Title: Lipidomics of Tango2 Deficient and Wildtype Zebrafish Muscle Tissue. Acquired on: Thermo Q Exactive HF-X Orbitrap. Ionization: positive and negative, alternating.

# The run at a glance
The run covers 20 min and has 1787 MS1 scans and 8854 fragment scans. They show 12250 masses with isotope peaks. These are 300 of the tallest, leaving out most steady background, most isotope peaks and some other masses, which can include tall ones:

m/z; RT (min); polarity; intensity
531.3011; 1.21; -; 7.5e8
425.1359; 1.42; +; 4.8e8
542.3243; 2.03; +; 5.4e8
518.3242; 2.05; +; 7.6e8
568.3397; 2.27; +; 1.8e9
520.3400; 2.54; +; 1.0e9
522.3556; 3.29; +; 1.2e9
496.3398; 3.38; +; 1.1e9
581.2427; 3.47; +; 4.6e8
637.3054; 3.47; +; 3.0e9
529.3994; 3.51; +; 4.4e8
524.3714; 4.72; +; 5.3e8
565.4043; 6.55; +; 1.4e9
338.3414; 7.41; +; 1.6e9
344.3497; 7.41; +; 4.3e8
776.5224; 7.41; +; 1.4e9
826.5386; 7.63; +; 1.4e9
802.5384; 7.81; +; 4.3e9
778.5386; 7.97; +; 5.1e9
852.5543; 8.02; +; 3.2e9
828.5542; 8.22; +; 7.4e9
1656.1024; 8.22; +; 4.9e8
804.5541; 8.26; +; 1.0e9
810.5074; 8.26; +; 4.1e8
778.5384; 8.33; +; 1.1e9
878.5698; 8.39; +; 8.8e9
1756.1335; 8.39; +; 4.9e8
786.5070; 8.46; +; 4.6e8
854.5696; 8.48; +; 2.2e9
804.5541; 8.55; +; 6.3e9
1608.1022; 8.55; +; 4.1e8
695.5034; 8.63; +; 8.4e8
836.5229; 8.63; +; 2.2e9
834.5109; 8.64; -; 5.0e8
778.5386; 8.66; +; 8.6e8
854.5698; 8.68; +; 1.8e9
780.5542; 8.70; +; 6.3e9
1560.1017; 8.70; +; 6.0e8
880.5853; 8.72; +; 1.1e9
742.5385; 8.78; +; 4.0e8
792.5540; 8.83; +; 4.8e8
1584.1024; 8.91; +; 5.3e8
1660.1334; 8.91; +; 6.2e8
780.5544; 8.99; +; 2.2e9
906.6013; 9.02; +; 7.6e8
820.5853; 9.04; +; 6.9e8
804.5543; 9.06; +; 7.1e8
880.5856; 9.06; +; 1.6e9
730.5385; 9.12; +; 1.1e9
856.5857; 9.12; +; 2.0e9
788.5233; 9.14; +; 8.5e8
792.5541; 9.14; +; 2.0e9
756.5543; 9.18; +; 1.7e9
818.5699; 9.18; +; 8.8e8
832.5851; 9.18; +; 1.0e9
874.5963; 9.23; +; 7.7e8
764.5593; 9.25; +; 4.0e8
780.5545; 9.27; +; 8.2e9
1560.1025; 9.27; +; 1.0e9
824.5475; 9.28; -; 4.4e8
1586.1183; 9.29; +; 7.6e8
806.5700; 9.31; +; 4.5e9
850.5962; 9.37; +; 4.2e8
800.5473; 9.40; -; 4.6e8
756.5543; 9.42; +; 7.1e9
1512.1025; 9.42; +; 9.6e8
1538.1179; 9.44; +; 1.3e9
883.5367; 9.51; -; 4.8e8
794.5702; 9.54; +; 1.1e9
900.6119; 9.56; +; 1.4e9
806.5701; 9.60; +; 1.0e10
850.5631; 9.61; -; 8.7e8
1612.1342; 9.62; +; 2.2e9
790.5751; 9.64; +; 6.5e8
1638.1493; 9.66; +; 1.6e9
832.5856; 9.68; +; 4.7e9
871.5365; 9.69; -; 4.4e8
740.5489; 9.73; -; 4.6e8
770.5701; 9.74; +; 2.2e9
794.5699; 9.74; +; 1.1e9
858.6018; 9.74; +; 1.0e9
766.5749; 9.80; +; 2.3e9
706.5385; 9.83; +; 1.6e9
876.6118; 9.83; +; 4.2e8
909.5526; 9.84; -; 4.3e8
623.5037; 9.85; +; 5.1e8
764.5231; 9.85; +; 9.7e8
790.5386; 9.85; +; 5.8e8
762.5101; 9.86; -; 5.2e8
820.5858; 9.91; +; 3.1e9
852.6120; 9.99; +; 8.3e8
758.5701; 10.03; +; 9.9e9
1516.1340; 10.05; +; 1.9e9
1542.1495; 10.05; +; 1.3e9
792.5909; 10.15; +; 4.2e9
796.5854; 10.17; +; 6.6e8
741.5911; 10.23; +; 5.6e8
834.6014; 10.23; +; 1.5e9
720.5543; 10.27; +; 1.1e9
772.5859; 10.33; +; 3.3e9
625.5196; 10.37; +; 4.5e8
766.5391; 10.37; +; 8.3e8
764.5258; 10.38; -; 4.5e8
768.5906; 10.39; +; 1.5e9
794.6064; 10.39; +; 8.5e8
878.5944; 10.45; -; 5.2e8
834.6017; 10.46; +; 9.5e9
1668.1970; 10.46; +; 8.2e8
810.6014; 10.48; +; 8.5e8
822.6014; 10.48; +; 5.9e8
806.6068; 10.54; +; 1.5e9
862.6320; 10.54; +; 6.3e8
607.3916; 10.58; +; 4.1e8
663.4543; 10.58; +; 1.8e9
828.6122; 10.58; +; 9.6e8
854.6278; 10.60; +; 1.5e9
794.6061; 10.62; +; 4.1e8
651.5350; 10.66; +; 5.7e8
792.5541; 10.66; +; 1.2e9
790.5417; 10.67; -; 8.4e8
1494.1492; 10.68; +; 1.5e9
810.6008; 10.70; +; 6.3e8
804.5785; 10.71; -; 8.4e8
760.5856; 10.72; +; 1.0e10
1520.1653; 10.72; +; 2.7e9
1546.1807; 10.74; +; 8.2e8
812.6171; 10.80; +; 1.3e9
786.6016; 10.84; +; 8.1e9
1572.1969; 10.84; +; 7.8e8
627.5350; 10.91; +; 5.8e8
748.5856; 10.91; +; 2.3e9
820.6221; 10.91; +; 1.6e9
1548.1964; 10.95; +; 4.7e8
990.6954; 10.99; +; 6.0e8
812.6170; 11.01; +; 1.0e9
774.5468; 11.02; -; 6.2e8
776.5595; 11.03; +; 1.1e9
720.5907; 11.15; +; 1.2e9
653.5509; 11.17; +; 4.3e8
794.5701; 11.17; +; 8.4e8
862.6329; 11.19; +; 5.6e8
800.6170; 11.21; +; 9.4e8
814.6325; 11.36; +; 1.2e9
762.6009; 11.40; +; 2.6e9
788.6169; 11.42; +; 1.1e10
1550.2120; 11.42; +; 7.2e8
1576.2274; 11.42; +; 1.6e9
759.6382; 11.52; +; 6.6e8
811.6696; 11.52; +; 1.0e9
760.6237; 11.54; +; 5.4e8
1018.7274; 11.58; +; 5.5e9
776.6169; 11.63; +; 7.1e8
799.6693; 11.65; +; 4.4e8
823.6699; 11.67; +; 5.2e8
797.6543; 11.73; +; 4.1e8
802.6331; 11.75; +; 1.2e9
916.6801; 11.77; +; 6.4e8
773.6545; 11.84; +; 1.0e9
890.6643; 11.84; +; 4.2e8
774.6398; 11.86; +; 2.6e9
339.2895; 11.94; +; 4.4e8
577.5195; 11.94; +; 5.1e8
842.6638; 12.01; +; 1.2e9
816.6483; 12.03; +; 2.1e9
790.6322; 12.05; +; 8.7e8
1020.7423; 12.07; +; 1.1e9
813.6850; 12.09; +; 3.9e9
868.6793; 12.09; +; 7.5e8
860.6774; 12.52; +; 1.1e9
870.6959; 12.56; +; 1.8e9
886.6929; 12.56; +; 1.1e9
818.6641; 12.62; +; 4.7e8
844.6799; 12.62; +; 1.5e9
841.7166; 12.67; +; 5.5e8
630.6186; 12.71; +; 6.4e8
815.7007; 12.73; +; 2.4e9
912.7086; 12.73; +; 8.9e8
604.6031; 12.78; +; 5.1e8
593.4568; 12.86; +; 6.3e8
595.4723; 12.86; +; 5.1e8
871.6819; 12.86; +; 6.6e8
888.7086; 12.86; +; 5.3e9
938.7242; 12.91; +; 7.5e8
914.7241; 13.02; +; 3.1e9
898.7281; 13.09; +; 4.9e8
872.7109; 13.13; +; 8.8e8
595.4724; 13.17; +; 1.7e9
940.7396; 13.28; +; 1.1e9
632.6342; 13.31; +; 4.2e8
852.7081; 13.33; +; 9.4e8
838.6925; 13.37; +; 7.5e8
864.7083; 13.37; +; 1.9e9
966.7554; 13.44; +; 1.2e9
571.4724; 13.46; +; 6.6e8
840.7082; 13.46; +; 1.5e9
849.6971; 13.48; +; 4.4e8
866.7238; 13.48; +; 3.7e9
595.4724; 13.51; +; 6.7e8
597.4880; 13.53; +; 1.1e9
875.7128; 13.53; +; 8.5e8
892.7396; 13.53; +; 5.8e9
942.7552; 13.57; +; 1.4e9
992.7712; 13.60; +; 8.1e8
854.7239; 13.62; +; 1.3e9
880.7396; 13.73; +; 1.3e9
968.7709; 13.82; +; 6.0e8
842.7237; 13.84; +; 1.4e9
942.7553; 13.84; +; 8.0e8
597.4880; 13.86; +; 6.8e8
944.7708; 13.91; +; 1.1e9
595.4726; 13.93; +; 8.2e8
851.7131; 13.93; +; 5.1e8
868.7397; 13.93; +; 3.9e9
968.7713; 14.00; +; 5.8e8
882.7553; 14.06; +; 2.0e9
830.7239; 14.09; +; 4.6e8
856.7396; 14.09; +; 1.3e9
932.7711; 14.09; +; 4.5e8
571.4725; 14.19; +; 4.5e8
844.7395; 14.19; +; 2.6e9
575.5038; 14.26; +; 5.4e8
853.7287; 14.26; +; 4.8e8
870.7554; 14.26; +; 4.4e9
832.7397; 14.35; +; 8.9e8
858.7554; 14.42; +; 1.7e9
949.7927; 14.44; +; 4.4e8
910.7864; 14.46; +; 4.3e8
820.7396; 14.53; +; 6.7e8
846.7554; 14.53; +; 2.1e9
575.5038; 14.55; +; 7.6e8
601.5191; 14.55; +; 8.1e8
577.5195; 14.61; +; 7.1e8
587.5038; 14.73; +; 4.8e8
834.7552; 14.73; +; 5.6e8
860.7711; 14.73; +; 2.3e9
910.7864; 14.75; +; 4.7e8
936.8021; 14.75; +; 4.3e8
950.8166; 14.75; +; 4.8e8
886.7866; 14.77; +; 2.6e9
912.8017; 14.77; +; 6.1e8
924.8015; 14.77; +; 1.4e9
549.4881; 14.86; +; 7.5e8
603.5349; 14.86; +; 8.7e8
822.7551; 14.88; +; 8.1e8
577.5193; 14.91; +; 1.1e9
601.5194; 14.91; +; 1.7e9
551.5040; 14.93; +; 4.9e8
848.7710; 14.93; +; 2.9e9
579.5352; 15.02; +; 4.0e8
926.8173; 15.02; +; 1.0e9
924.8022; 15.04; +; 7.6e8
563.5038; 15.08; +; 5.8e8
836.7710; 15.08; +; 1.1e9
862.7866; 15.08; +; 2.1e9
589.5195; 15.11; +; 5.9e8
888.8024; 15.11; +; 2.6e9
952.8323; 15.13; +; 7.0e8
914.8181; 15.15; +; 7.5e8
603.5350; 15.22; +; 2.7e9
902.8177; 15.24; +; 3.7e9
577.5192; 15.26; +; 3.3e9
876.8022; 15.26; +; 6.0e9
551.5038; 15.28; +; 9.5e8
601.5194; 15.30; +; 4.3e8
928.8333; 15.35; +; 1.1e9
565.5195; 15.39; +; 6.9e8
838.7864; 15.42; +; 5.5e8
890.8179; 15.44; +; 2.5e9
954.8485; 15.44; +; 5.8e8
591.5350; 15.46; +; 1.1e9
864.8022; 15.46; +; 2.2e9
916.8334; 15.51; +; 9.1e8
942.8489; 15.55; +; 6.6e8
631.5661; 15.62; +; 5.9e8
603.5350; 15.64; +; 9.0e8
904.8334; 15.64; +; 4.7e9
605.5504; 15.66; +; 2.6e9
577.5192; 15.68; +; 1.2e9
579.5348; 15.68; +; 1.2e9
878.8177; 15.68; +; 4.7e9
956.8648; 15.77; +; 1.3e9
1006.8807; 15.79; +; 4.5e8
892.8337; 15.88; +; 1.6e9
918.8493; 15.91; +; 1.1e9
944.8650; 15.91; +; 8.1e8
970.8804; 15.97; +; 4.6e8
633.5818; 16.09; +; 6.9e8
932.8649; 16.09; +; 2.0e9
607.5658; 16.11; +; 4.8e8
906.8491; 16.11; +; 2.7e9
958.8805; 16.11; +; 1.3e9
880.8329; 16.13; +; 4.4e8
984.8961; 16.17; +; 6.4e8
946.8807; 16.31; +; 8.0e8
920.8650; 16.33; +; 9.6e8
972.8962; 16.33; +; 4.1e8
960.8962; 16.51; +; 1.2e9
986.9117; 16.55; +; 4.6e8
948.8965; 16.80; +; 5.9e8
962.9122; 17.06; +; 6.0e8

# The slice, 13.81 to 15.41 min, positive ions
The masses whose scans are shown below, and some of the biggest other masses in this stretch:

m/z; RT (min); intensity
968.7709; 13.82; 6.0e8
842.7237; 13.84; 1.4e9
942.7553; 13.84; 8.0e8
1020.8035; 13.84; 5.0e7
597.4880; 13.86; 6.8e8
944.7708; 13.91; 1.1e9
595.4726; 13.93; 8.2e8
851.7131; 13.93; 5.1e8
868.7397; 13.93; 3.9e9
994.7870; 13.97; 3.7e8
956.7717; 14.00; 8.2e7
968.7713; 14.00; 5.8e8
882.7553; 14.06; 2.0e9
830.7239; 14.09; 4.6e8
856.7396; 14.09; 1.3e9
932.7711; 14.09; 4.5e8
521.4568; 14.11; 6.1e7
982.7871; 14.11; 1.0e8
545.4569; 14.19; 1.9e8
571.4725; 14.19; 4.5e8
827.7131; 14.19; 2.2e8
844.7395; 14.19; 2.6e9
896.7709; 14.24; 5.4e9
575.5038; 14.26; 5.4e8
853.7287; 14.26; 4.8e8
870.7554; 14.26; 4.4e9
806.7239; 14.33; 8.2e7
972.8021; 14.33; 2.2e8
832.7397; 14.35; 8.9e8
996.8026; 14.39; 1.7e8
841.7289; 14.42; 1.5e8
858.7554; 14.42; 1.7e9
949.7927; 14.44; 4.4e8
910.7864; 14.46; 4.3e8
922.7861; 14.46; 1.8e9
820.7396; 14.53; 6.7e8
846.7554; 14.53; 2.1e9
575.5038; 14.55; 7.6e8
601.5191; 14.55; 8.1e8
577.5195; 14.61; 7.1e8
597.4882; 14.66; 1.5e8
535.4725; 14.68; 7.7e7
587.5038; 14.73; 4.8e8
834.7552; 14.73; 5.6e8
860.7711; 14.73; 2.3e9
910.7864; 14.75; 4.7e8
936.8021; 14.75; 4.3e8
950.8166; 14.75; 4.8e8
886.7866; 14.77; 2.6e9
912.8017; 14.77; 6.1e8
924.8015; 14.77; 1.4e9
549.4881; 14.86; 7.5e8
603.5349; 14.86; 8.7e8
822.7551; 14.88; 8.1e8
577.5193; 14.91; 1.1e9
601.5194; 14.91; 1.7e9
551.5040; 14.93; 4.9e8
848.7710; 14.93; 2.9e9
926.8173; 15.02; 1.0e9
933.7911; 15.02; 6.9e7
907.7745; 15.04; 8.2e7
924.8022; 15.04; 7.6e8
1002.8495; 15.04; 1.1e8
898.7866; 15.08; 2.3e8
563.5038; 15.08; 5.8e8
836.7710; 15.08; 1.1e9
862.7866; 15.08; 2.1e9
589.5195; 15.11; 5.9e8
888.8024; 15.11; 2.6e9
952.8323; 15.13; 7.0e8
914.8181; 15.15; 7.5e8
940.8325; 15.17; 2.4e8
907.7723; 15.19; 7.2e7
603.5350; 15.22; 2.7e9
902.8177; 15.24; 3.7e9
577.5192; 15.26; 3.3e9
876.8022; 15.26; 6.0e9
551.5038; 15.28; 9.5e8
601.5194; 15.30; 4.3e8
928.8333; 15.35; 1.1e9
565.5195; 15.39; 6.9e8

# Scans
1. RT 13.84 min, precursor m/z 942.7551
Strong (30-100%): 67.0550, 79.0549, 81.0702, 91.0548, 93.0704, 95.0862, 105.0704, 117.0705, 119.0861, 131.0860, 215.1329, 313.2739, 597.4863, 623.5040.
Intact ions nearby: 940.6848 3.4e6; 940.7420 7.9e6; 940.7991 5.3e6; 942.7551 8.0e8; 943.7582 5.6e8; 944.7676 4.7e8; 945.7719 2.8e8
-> Composition C61H100NO6+; not identified further. Class: Glycerolipids.
Peak formulas, by exact mass: m/z 67.0550 C5H7+; m/z 79.0549 C6H7+; m/z 81.0702 C6H9+; m/z 91.0548 C7H7+; m/z 93.0704 C7H9+; m/z 95.0862 C7H11+; m/z 105.0704 C8H9+; m/z 117.0705 C9H9+; m/z 119.0861 C9H11+; m/z 131.0860 C10H11+; m/z 623.5040 C41H67O4+

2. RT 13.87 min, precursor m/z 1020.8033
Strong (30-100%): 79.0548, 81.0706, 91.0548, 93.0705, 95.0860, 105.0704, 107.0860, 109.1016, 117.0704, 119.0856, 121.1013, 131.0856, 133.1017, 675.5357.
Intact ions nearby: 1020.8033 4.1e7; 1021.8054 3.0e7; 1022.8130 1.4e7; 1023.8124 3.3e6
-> C67H106NO6+; most likely C67H102O6 as [M+NH4]+. No structure assigned. Class: Glycerolipids.
Peak formulas, by exact mass: m/z 79.0548 C6H7+; m/z 81.0706 C6H9+; m/z 91.0548 C7H7+; m/z 93.0705 C7H9+; m/z 95.0860 C7H11+; m/z 105.0704 C8H9+; m/z 107.0860 C8H11+; m/z 109.1016 C8H13+; m/z 117.0704 C9H9+; m/z 119.0856 C9H11+; m/z 121.1013 C9H13+; m/z 131.0856 C10H11+; m/z 133.1017 C10H13+; m/z 675.5357 C45H71O4+

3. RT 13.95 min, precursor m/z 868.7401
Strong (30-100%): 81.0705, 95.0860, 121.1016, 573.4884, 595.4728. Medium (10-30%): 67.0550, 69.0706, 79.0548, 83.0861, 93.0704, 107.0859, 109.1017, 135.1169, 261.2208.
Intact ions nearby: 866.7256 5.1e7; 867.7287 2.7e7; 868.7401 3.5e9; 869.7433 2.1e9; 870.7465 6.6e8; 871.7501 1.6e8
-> Level 3: TG 52:6 | C55H94O6 | [M+NH4]+.
Peak formulas, by exact mass: m/z 67.0550 C5H7+; m/z 69.0706 C5H9+; m/z 79.0548 C6H7+; m/z 81.0705 C6H9+; m/z 83.0861 C6H11+; m/z 93.0704 C7H9+; m/z 95.0860 C7H11+; m/z 107.0859 C8H11+; m/z 109.1017 C8H13+; m/z 121.1016 C9H13+; m/z 135.1169 C10H15+; m/z 573.4884 C37H65O4+; m/z 595.4728 C39H63O4+

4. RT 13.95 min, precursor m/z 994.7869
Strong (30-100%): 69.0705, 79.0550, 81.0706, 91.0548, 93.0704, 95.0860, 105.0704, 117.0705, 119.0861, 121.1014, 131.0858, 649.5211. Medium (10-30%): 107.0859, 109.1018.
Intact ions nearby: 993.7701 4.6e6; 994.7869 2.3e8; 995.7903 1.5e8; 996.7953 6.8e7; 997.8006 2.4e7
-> Ion formula probably C65H104NO6+.
Peak formulas, by exact mass: m/z 69.0705 C5H9+; m/z 79.0550 C6H7+; m/z 81.0706 C6H9+; m/z 91.0548 C7H7+; m/z 93.0704 C7H9+; m/z 95.0860 C7H11+; m/z 105.0704 C8H9+; m/z 107.0859 C8H11+; m/z 109.1018 C8H13+; m/z 117.0705 C9H9+; m/z 119.0861 C9H11+; m/z 121.1014 C9H13+; m/z 131.0858 C10H11+; m/z 649.5211 C43H69O4+

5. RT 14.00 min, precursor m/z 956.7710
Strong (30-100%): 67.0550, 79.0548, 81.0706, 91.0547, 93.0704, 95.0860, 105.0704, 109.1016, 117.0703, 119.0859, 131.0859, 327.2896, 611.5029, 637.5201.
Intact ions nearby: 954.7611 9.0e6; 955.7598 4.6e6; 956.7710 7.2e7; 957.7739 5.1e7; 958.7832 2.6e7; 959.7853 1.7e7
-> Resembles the [M+NH4]+ spectrum of TG 58:12 (m/z 940.7389); the precursor differs by +CH4. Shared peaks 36, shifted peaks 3. Likely C62H98O6, observed as [M+NH4]+. The formula is firmer than the structure.
Peak formulas, by exact mass: m/z 67.0550 C5H7+; m/z 79.0548 C6H7+; m/z 81.0706 C6H9+; m/z 91.0547 C7H7+; m/z 93.0704 C7H9+; m/z 95.0860 C7H11+; m/z 105.0704 C8H9+; m/z 109.1016 C8H13+; m/z 117.0703 C9H9+; m/z 119.0859 C9H11+; m/z 131.0859 C10H11+; m/z 327.2896 C20H39O3+; m/z 637.5201 C42H69O4+

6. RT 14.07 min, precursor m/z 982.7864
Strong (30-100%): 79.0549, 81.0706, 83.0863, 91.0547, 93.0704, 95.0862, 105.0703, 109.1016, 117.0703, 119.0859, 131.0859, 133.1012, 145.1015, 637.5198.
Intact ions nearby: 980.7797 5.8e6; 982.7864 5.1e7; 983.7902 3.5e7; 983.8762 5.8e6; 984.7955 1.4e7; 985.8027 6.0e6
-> Level 3: TG 61:12 | C64H100O6 | [M+NH4]+.
Peak formulas, by exact mass: m/z 79.0549 C6H7+; m/z 81.0706 C6H9+; m/z 83.0863 C6H11+; m/z 91.0547 C7H7+; m/z 93.0704 C7H9+; m/z 95.0862 C7H11+; m/z 105.0703 C8H9+; m/z 109.1016 C8H13+; m/z 117.0703 C9H9+; m/z 119.0859 C9H11+; m/z 131.0859 C10H11+; m/z 133.1012 C10H13+; m/z 145.1015 C11H13+; m/z 637.5198 C42H69O4+

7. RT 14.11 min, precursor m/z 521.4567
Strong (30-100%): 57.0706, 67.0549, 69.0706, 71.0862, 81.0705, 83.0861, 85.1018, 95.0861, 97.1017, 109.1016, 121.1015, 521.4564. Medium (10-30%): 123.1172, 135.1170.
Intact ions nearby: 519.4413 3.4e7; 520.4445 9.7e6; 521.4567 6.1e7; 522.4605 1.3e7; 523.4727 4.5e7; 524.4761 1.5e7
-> Composition C33H61O4+; not identified further. Class: Glycerolipids.
Peak formulas, by exact mass: m/z 57.0706 C4H9+; m/z 67.0549 C5H7+; m/z 69.0706 C5H9+; m/z 71.0862 C5H11+; m/z 81.0705 C6H9+; m/z 83.0861 C6H11+; m/z 85.1018 C6H13+; m/z 95.0861 C7H11+; m/z 97.1017 C7H13+; m/z 109.1016 C8H13+; m/z 121.1015 C9H13+; m/z 123.1172 C9H15+; m/z 135.1170 C10H15+; m/z 521.4564 C33H61O4+ precursor

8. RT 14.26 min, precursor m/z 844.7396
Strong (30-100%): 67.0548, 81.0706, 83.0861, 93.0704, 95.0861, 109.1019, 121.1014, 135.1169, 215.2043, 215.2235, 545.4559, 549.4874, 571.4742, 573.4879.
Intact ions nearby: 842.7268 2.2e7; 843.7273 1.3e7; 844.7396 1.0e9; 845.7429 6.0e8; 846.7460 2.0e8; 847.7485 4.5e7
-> Lipid: TG 50:4 (C53H94O6, [M+NH4]+).
Peak formulas, by exact mass: m/z 67.0548 C5H7+; m/z 81.0706 C6H9+; m/z 83.0861 C6H11+; m/z 93.0704 C7H9+; m/z 95.0861 C7H11+; m/z 109.1019 C8H13+; m/z 121.1014 C9H13+; m/z 135.1169 C10H15+; m/z 571.4742 C37H63O4+

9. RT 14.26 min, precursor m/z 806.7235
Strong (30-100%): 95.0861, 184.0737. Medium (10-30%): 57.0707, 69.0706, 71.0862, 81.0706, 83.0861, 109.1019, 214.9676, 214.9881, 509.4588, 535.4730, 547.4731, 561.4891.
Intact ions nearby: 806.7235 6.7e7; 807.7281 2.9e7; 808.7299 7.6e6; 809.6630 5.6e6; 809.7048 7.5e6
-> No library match. No confident formula. Small ions: 109.1019 C8H13+, 95.0861 C7H11+, 83.0861 C6H11+, 81.0706 C6H9+, 71.0862 C5H11+, 69.0706 C5H9+, 57.0707 C4H9+.

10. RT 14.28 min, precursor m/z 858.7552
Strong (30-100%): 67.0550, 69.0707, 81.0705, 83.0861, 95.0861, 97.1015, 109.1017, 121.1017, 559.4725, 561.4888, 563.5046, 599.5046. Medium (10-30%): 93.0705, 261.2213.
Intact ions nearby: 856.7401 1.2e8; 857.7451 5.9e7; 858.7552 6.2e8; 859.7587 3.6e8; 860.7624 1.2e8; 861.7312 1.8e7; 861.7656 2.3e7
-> Lipid: TG 51:4 (C54H96O6, [M+NH4]+).
Peak formulas, by exact mass: m/z 67.0550 C5H7+; m/z 69.0707 C5H9+; m/z 81.0705 C6H9+; m/z 83.0861 C6H11+; m/z 93.0705 C7H9+; m/z 95.0861 C7H11+; m/z 97.1015 C7H13+; m/z 109.1017 C8H13+; m/z 121.1017 C9H13+; m/z 561.4888 C36H65O4+; m/z 563.5046 C36H67O4+; m/z 599.5046 C39H67O4+

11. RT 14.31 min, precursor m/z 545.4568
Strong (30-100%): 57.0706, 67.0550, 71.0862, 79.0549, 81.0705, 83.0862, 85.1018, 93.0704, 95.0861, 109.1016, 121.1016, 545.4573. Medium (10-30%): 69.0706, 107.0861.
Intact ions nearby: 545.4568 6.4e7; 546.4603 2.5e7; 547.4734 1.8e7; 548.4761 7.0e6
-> Ion formula probably C35H61O4+.
Peak formulas, by exact mass: m/z 57.0706 C4H9+; m/z 67.0550 C5H7+; m/z 69.0706 C5H9+; m/z 71.0862 C5H11+; m/z 79.0549 C6H7+; m/z 81.0705 C6H9+; m/z 83.0862 C6H11+; m/z 85.1018 C6H13+; m/z 93.0704 C7H9+; m/z 95.0861 C7H11+; m/z 107.0861 C8H11+; m/z 109.1016 C8H13+; m/z 121.1016 C9H13+; m/z 545.4573 C35H61O4+ precursor

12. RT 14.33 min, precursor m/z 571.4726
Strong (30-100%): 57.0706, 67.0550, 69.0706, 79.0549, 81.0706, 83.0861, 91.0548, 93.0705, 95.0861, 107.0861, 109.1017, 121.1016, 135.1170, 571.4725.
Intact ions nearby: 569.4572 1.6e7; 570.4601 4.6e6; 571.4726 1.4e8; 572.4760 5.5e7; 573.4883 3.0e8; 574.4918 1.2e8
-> Appears at about the same time as scan 8, which has this ion among its fragments, so it may be a piece broken off in the ion source. Going by this scan only: Ion formula probably C35H64NaO4+. Another ion of the same compound would help confirm this.
Peak formulas, by exact mass: m/z 57.0706 C4H9+; m/z 67.0550 C5H7+; m/z 69.0706 C5H9+; m/z 79.0549 C6H7+; m/z 81.0706 C6H9+; m/z 83.0861 C6H11+; m/z 91.0548 C7H7+; m/z 93.0705 C7H9+; m/z 95.0861 C7H11+; m/z 107.0861 C8H11+; m/z 109.1017 C8H13+; m/z 121.1016 C9H13+; m/z 135.1170 C10H15+; m/z 571.4725 C35H64NaO4+ precursor

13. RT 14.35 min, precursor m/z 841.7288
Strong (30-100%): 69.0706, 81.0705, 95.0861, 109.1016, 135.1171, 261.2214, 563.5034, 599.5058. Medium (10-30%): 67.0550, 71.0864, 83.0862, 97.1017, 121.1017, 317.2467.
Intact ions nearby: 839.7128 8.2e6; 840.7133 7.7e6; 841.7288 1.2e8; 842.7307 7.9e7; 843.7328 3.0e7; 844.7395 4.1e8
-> Appears at about the same time as scan 10, and the two masses fit one molecule, C54H96O6, as [M+NH4]+ there and [M+H]+ here. The ion is then C54H97O6+.
Peak formulas, by exact mass: m/z 67.0550 C5H7+; m/z 69.0706 C5H9+; m/z 71.0864 C5H11+; m/z 81.0705 C6H9+; m/z 83.0862 C6H11+; m/z 95.0861 C7H11+; m/z 97.1017 C7H13+; m/z 109.1016 C8H13+; m/z 121.1017 C9H13+; m/z 135.1171 C10H15+; m/z 599.5058 C39H67O4+

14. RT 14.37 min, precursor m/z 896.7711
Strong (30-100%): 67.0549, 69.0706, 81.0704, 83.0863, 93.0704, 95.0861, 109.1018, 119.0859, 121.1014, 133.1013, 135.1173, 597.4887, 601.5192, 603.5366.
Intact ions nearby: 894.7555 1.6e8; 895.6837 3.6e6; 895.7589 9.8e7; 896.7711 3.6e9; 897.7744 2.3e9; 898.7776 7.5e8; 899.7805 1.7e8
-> [M+NH4]+ of TG 54:6, C57H98O6 (rule-based lipid annotation). Only the total of carbons and double bonds is known.
Peak formulas, by exact mass: m/z 67.0549 C5H7+; m/z 69.0706 C5H9+; m/z 81.0704 C6H9+; m/z 83.0863 C6H11+; m/z 93.0704 C7H9+; m/z 95.0861 C7H11+; m/z 109.1018 C8H13+; m/z 119.0859 C9H11+; m/z 121.1014 C9H13+; m/z 133.1013 C10H13+; m/z 135.1173 C10H15+; m/z 597.4887 C39H65O4+; m/z 603.5366 C39H71O4+

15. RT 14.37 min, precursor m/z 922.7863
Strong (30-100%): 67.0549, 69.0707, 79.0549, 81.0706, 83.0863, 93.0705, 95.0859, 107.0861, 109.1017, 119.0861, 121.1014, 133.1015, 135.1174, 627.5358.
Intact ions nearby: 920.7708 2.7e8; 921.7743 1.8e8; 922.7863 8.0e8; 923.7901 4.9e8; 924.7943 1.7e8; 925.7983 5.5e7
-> Ion formula probably C59H104NO6+.
Peak formulas, by exact mass: m/z 67.0549 C5H7+; m/z 69.0707 C5H9+; m/z 79.0549 C6H7+; m/z 81.0706 C6H9+; m/z 83.0863 C6H11+; m/z 93.0705 C7H9+; m/z 95.0859 C7H11+; m/z 107.0861 C8H11+; m/z 109.1017 C8H13+; m/z 119.0861 C9H11+; m/z 121.1014 C9H13+; m/z 133.1015 C10H13+; m/z 135.1174 C10H15+; m/z 627.5358 C41H71O4+

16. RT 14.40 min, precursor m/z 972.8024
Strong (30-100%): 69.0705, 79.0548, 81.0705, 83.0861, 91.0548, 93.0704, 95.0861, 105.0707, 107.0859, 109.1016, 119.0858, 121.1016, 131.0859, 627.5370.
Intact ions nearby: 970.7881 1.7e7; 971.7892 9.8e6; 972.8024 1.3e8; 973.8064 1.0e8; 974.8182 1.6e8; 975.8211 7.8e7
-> Ion formula probably C63H106NO6+.
Peak formulas, by exact mass: m/z 69.0705 C5H9+; m/z 79.0548 C6H7+; m/z 81.0705 C6H9+; m/z 83.0861 C6H11+; m/z 91.0548 C7H7+; m/z 93.0704 C7H9+; m/z 95.0861 C7H11+; m/z 105.0707 C8H9+; m/z 107.0859 C8H11+; m/z 109.1016 C8H13+; m/z 119.0858 C9H11+; m/z 121.1016 C9H13+; m/z 131.0859 C10H11+; m/z 627.5370 C41H71O4+

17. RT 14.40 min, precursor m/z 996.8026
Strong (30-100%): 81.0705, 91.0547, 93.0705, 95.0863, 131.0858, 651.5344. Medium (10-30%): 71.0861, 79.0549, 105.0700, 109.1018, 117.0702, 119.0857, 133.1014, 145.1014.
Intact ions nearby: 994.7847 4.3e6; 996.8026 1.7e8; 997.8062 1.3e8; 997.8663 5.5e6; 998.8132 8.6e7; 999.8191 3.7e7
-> Tentative: TG 62:12 (C65H102O6, [M+NH4]+). Compound class: triacylglycerol.
Peak formulas, by exact mass: m/z 91.0547 C7H7+; m/z 93.0705 C7H9+; m/z 95.0863 C7H11+; m/z 105.0700 C8H9+; m/z 109.1018 C8H13+; m/z 117.0702 C9H9+; m/z 119.0857 C9H11+; m/z 131.0858 C10H11+; m/z 133.1014 C10H13+; m/z 145.1014 C11H13+

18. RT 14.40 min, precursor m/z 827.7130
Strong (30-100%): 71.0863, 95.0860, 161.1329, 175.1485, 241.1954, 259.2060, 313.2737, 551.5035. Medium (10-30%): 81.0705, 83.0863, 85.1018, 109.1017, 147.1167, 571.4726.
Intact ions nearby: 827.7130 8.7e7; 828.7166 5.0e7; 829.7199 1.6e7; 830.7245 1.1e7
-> Appears at about the same time as scan 8, and together they fit one molecule, C53H94O6, as [M+NH4]+ there and [M+H]+ here. That would make the ion C53H95O6+.
Peak formulas, by exact mass: m/z 71.0863 C5H11+; m/z 81.0705 C6H9+; m/z 83.0863 C6H11+; m/z 85.1018 C6H13+; m/z 95.0860 C7H11+; m/z 109.1017 C8H13+; m/z 147.1167 C11H15+; m/z 161.1329 C12H17+; m/z 175.1485 C13H19+; m/z 241.1954 C18H25+; m/z 259.2060 C18H27O+; m/z 571.4726 C37H63O4+

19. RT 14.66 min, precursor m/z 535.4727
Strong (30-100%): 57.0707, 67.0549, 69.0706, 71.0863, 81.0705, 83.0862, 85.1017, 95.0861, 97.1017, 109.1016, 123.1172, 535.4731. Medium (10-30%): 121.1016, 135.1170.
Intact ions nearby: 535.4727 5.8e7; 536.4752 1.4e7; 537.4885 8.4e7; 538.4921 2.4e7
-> Composition C34H63O4+; not identified further. Class: Glycerolipids.
Peak formulas, by exact mass: m/z 57.0707 C4H9+; m/z 67.0549 C5H7+; m/z 69.0706 C5H9+; m/z 71.0863 C5H11+; m/z 81.0705 C6H9+; m/z 83.0862 C6H11+; m/z 85.1017 C6H13+; m/z 95.0861 C7H11+; m/z 97.1017 C7H13+; m/z 109.1016 C8H13+; m/z 121.1016 C9H13+; m/z 123.1172 C9H15+; m/z 135.1170 C10H15+; m/z 535.4731 C34H63O4+ precursor

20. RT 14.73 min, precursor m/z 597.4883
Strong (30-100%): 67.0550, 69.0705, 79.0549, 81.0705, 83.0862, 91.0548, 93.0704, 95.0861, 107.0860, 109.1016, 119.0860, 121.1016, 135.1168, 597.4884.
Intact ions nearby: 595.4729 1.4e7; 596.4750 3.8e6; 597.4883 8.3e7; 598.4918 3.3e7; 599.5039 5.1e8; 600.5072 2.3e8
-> Ion formula probably C39H65O4+.
Peak formulas, by exact mass: m/z 67.0550 C5H7+; m/z 69.0705 C5H9+; m/z 79.0549 C6H7+; m/z 81.0705 C6H9+; m/z 83.0862 C6H11+; m/z 91.0548 C7H7+; m/z 93.0704 C7H9+; m/z 95.0861 C7H11+; m/z 107.0860 C8H11+; m/z 109.1016 C8H13+; m/z 119.0860 C9H11+; m/z 121.1016 C9H13+; m/z 135.1168 C10H15+; m/z 597.4884 C39H65O4+ precursor

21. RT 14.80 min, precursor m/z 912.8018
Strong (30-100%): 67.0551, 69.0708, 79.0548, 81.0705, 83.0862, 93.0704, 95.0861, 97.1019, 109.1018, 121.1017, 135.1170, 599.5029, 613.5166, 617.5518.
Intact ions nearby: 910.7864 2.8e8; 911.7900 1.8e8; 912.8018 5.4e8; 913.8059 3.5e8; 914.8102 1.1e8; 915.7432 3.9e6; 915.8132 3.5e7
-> C58H106NO6+; most likely C58H102O6 as [M+NH4]+. No structure assigned. Class: Glycerolipids.
Peak formulas, by exact mass: m/z 67.0551 C5H7+; m/z 69.0708 C5H9+; m/z 79.0548 C6H7+; m/z 81.0705 C6H9+; m/z 83.0862 C6H11+; m/z 93.0704 C7H9+; m/z 95.0861 C7H11+; m/z 97.1019 C7H13+; m/z 109.1018 C8H13+; m/z 121.1017 C9H13+; m/z 135.1170 C10H15+; m/z 617.5518 C40H73O4+

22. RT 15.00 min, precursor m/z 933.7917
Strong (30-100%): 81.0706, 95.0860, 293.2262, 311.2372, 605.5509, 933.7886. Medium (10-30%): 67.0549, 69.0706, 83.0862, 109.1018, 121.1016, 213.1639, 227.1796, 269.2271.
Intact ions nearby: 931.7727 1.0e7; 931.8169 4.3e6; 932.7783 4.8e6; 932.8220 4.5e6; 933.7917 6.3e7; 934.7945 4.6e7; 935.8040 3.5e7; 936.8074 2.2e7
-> Composition C61H105O6+; not identified further. Class: Glycerolipids.
Peak formulas, by exact mass: m/z 67.0549 C5H7+; m/z 69.0706 C5H9+; m/z 81.0706 C6H9+; m/z 83.0862 C6H11+; m/z 95.0860 C7H11+; m/z 109.1018 C8H13+; m/z 121.1016 C9H13+; m/z 213.1639 C16H21+; m/z 227.1796 C17H23+; m/z 269.2271 C20H29+; m/z 605.5509 C39H73O4+; m/z 933.7886 C61H105O6+ precursor

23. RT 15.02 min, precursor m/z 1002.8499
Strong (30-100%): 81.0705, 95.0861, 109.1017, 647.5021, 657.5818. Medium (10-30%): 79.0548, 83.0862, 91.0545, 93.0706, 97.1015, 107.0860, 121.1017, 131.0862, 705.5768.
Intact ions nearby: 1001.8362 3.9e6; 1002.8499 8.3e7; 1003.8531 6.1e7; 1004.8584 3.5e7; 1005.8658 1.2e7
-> Composition C65H112NO6+; not identified further. Class: Glycerolipids.
Peak formulas, by exact mass: m/z 79.0548 C6H7+; m/z 81.0705 C6H9+; m/z 83.0862 C6H11+; m/z 91.0545 C7H7+; m/z 93.0706 C7H9+; m/z 95.0861 C7H11+; m/z 97.1015 C7H13+; m/z 107.0860 C8H11+; m/z 109.1017 C8H13+; m/z 121.1017 C9H13+; m/z 131.0862 C10H11+

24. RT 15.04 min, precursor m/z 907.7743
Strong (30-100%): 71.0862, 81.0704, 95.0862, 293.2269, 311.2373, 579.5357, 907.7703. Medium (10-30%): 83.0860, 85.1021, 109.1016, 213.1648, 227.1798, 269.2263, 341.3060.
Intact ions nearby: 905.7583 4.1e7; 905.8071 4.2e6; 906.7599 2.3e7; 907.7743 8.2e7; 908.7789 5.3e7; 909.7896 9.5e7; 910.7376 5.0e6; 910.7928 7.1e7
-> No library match. No confident formula. Small ions: 109.1016 C8H13+, 95.0862 C7H11+, 85.1021 C6H13+, 83.0860 C6H11+, 81.0704 C6H9+, 71.0862 C5H11+.

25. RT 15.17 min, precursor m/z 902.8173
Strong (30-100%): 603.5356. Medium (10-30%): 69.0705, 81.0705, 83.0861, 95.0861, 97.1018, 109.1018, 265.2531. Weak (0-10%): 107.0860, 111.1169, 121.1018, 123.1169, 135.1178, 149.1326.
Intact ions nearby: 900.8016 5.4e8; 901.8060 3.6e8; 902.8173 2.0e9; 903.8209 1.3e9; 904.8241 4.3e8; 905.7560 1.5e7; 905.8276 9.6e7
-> triacylglycerol; TG 54:3; C57H104O6; [M+NH4]+.
Peak formulas, by exact mass: m/z 69.0705 C5H9+; m/z 81.0705 C6H9+; m/z 83.0861 C6H11+; m/z 95.0861 C7H11+; m/z 97.1018 C7H13+; m/z 109.1018 C8H13+; m/z 111.1169 C8H15+; m/z 121.1018 C9H13+; m/z 123.1169 C9H15+; m/z 135.1178 C10H15+; m/z 265.2531 C18H33O+; m/z 603.5356 C39H71O4+

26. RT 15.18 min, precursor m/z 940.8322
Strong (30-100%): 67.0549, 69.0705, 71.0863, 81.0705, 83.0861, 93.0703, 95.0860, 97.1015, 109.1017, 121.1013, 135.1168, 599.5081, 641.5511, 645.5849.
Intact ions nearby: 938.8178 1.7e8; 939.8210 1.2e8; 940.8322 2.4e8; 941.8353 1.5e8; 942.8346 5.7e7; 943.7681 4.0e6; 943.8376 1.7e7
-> Level 3: TG 57:5 | C60H106O6 | [M+NH4]+.
Peak formulas, by exact mass: m/z 67.0549 C5H7+; m/z 69.0705 C5H9+; m/z 71.0863 C5H11+; m/z 81.0705 C6H9+; m/z 83.0861 C6H11+; m/z 93.0703 C7H9+; m/z 95.0860 C7H11+; m/z 97.1015 C7H13+; m/z 109.1017 C8H13+; m/z 121.1013 C9H13+; m/z 135.1168 C10H15+; m/z 599.5081 C39H67O4+; m/z 641.5511 C42H73O4+; m/z 645.5849 C42H77O4+

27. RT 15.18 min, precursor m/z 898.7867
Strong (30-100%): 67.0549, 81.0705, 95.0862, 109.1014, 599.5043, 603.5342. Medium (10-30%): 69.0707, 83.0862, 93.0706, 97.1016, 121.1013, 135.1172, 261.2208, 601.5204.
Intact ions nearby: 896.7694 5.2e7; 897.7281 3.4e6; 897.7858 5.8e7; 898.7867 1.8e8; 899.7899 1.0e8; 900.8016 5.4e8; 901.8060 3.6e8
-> Ion formula probably C57H104NO6+.
Peak formulas, by exact mass: m/z 67.0549 C5H7+; m/z 69.0707 C5H9+; m/z 81.0705 C6H9+; m/z 83.0862 C6H11+; m/z 93.0706 C7H9+; m/z 95.0862 C7H11+; m/z 97.1016 C7H13+; m/z 109.1014 C8H13+; m/z 121.1013 C9H13+; m/z 135.1172 C10H15+; m/z 599.5043 C39H67O4+; m/z 601.5204 C39H69O4+

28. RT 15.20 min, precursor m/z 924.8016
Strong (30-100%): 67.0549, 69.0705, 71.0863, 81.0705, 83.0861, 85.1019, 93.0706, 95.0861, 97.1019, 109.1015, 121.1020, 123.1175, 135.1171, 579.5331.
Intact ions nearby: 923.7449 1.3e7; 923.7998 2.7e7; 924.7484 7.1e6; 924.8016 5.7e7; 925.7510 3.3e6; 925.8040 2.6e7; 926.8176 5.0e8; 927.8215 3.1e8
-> Ion formula probably C59H106NO6+.
Peak formulas, by exact mass: m/z 67.0549 C5H7+; m/z 69.0705 C5H9+; m/z 71.0863 C5H11+; m/z 81.0705 C6H9+; m/z 83.0861 C6H11+; m/z 85.1019 C6H13+; m/z 93.0706 C7H9+; m/z 95.0861 C7H11+; m/z 97.1019 C7H13+; m/z 109.1015 C8H13+; m/z 121.1020 C9H13+; m/z 123.1175 C9H15+; m/z 135.1171 C10H15+

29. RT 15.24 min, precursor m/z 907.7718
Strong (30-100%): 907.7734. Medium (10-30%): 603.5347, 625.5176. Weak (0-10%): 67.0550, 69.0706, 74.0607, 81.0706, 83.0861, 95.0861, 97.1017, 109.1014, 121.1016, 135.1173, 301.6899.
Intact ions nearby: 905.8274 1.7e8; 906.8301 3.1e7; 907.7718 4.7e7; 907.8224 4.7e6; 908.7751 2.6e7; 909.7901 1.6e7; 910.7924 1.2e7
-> Appears at about the same time as scan 25, and together they fit one molecule, C57H104O6, as [M+NH4]+ there and [M+Na]+ here. So this ion is probably C57H104NaO6+.
Peak formulas, by exact mass: m/z 67.0550 C5H7+; m/z 69.0706 C5H9+; m/z 81.0706 C6H9+; m/z 83.0861 C6H11+; m/z 95.0861 C7H11+; m/z 97.1017 C7H13+; m/z 109.1014 C8H13+; m/z 121.1016 C9H13+; m/z 135.1173 C10H15+; m/z 603.5347 C37H72NaO4+; m/z 625.5176 C39H70NaO4+; m/z 907.7734 C57H104NaO6+ precursor

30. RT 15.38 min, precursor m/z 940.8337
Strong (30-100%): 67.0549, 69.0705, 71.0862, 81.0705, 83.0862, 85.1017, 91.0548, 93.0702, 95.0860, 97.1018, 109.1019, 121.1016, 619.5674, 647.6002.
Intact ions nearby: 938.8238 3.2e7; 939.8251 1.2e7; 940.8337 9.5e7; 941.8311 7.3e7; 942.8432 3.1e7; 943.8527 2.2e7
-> C60H110NO6+; most likely C60H106O6 as [M+NH4]+. No structure assigned. Class: Glycerolipids.
Peak formulas, by exact mass: m/z 67.0549 C5H7+; m/z 69.0705 C5H9+; m/z 71.0862 C5H11+; m/z 81.0705 C6H9+; m/z 83.0862 C6H11+; m/z 85.1017 C6H13+; m/z 91.0548 C7H7+; m/z 93.0702 C7H9+; m/z 95.0860 C7H11+; m/z 97.1018 C7H13+; m/z 109.1019 C8H13+; m/z 121.1016 C9H13+; m/z 619.5674 C40H75O4+; m/z 647.6002 C42H79O4+

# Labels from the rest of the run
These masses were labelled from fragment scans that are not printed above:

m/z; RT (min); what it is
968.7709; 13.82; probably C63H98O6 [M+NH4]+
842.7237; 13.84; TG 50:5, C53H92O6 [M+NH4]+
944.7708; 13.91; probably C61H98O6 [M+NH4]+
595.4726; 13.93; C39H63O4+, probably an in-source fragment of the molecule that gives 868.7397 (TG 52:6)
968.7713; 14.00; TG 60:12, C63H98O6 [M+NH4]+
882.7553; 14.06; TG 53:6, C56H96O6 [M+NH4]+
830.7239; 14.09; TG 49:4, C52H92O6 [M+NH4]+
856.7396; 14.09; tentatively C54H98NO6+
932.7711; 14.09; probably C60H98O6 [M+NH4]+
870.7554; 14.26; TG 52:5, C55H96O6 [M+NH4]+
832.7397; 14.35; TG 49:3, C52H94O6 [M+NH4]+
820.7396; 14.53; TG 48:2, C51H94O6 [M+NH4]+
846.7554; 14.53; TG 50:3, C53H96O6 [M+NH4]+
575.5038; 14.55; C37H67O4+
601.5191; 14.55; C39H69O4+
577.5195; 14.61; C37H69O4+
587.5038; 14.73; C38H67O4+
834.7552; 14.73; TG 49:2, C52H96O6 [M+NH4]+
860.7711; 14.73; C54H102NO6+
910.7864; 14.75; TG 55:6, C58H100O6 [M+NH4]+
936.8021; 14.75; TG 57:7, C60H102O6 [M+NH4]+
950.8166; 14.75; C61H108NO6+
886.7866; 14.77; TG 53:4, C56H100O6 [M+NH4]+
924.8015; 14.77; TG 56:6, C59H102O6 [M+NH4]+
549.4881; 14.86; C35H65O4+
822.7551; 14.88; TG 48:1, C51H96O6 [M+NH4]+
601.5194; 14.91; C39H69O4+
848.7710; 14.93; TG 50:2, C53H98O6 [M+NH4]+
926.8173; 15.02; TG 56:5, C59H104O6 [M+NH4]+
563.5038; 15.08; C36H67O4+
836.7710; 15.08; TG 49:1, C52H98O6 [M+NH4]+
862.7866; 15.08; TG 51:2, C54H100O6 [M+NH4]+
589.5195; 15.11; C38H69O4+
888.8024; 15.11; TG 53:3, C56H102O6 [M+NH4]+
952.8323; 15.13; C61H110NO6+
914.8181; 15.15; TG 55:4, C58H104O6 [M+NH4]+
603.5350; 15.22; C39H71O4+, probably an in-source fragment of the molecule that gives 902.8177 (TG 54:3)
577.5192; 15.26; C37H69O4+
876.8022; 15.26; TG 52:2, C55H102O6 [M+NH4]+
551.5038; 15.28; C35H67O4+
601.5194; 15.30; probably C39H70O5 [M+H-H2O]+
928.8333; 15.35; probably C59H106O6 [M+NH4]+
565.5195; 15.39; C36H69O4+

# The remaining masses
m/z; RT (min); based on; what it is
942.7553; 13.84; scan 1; C61H100NO6+
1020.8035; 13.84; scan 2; probably C67H102O6 [M+NH4]+
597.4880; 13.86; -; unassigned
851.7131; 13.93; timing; probably [M+H]+ of the molecule that gives 868.7397 (TG 52:6)
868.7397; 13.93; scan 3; TG 52:6, C55H94O6 [M+NH4]+
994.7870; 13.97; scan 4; tentatively C65H104NO6+
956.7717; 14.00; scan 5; probably C62H98O6 [M+NH4]+
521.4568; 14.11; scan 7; C33H61O4+
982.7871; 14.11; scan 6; TG 61:12, C64H100O6 [M+NH4]+
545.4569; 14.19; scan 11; tentatively C35H61O4+
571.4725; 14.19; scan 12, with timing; C35H64NaO4+, probably an in-source fragment of the molecule that gives 844.7395 (TG 50:4)
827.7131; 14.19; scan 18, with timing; probably [M+H]+ of the molecule that gives 844.7395 (TG 50:4)
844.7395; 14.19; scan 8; TG 50:4, C53H94O6 [M+NH4]+
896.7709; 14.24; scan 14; TG 54:6, C57H98O6 [M+NH4]+
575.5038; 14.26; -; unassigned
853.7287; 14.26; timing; probably [M+H]+ of the molecule that gives 870.7554 (TG 52:5)
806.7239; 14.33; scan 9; unassigned
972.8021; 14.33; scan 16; tentatively C63H106NO6+
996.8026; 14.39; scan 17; tentatively TG 62:12 or an isomer, C65H102O6 [M+NH4]+
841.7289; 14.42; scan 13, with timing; probably [M+H]+ of the molecule that gives 858.7554 (TG 51:4)
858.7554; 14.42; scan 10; TG 51:4, C54H96O6 [M+NH4]+
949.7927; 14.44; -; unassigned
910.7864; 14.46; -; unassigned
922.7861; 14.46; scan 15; tentatively C59H104NO6+
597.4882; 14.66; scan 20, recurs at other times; tentatively C39H65O4+ (perhaps background, or a peak's tail)
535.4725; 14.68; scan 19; C34H63O4+
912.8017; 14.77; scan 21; probably C58H102O6 [M+NH4]+
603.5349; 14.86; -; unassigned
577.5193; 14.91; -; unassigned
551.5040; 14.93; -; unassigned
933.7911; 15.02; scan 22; C61H105O6+
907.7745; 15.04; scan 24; unassigned
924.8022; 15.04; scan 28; tentatively C59H106NO6+
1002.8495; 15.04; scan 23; C65H112NO6+
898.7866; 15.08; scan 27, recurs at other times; tentatively C57H104NO6+ (perhaps background, or a peak's tail)
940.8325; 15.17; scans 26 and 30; TG 57:5, C60H106O6 [M+NH4]+
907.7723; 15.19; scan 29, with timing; probably [M+Na]+ of the molecule that gives 902.8177 (TG 54:3)
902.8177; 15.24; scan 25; TG 54:3, C57H104O6 [M+NH4]+

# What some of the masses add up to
- At 13.93 min, 3 masses probably come from one molecule, TG 52:6 (C55H94O6): 868.7397 [M+NH4]+, 851.7131 [M+H]+ and 595.4726 fragment.
- At 14.19 min, 3 masses probably come from one molecule, TG 50:4 (C53H94O6): 844.7395 [M+NH4]+, 827.7131 [M+H]+ and 571.4725 fragment.
- At 14.26 min, 2 masses probably come from one molecule, TG 52:5 (C55H96O6): 870.7554 [M+NH4]+ and 853.7287 [M+H]+.
- At 14.42 min, 2 masses probably come from one molecule, TG 51:4 (C54H96O6): 858.7554 [M+NH4]+ and 841.7289 [M+H]+.
- At 15.24 min, 3 masses probably come from one molecule, TG 54:3 (C57H104O6): 902.8177 [M+NH4]+, 907.7723 [M+Na]+ and 603.5350 fragment.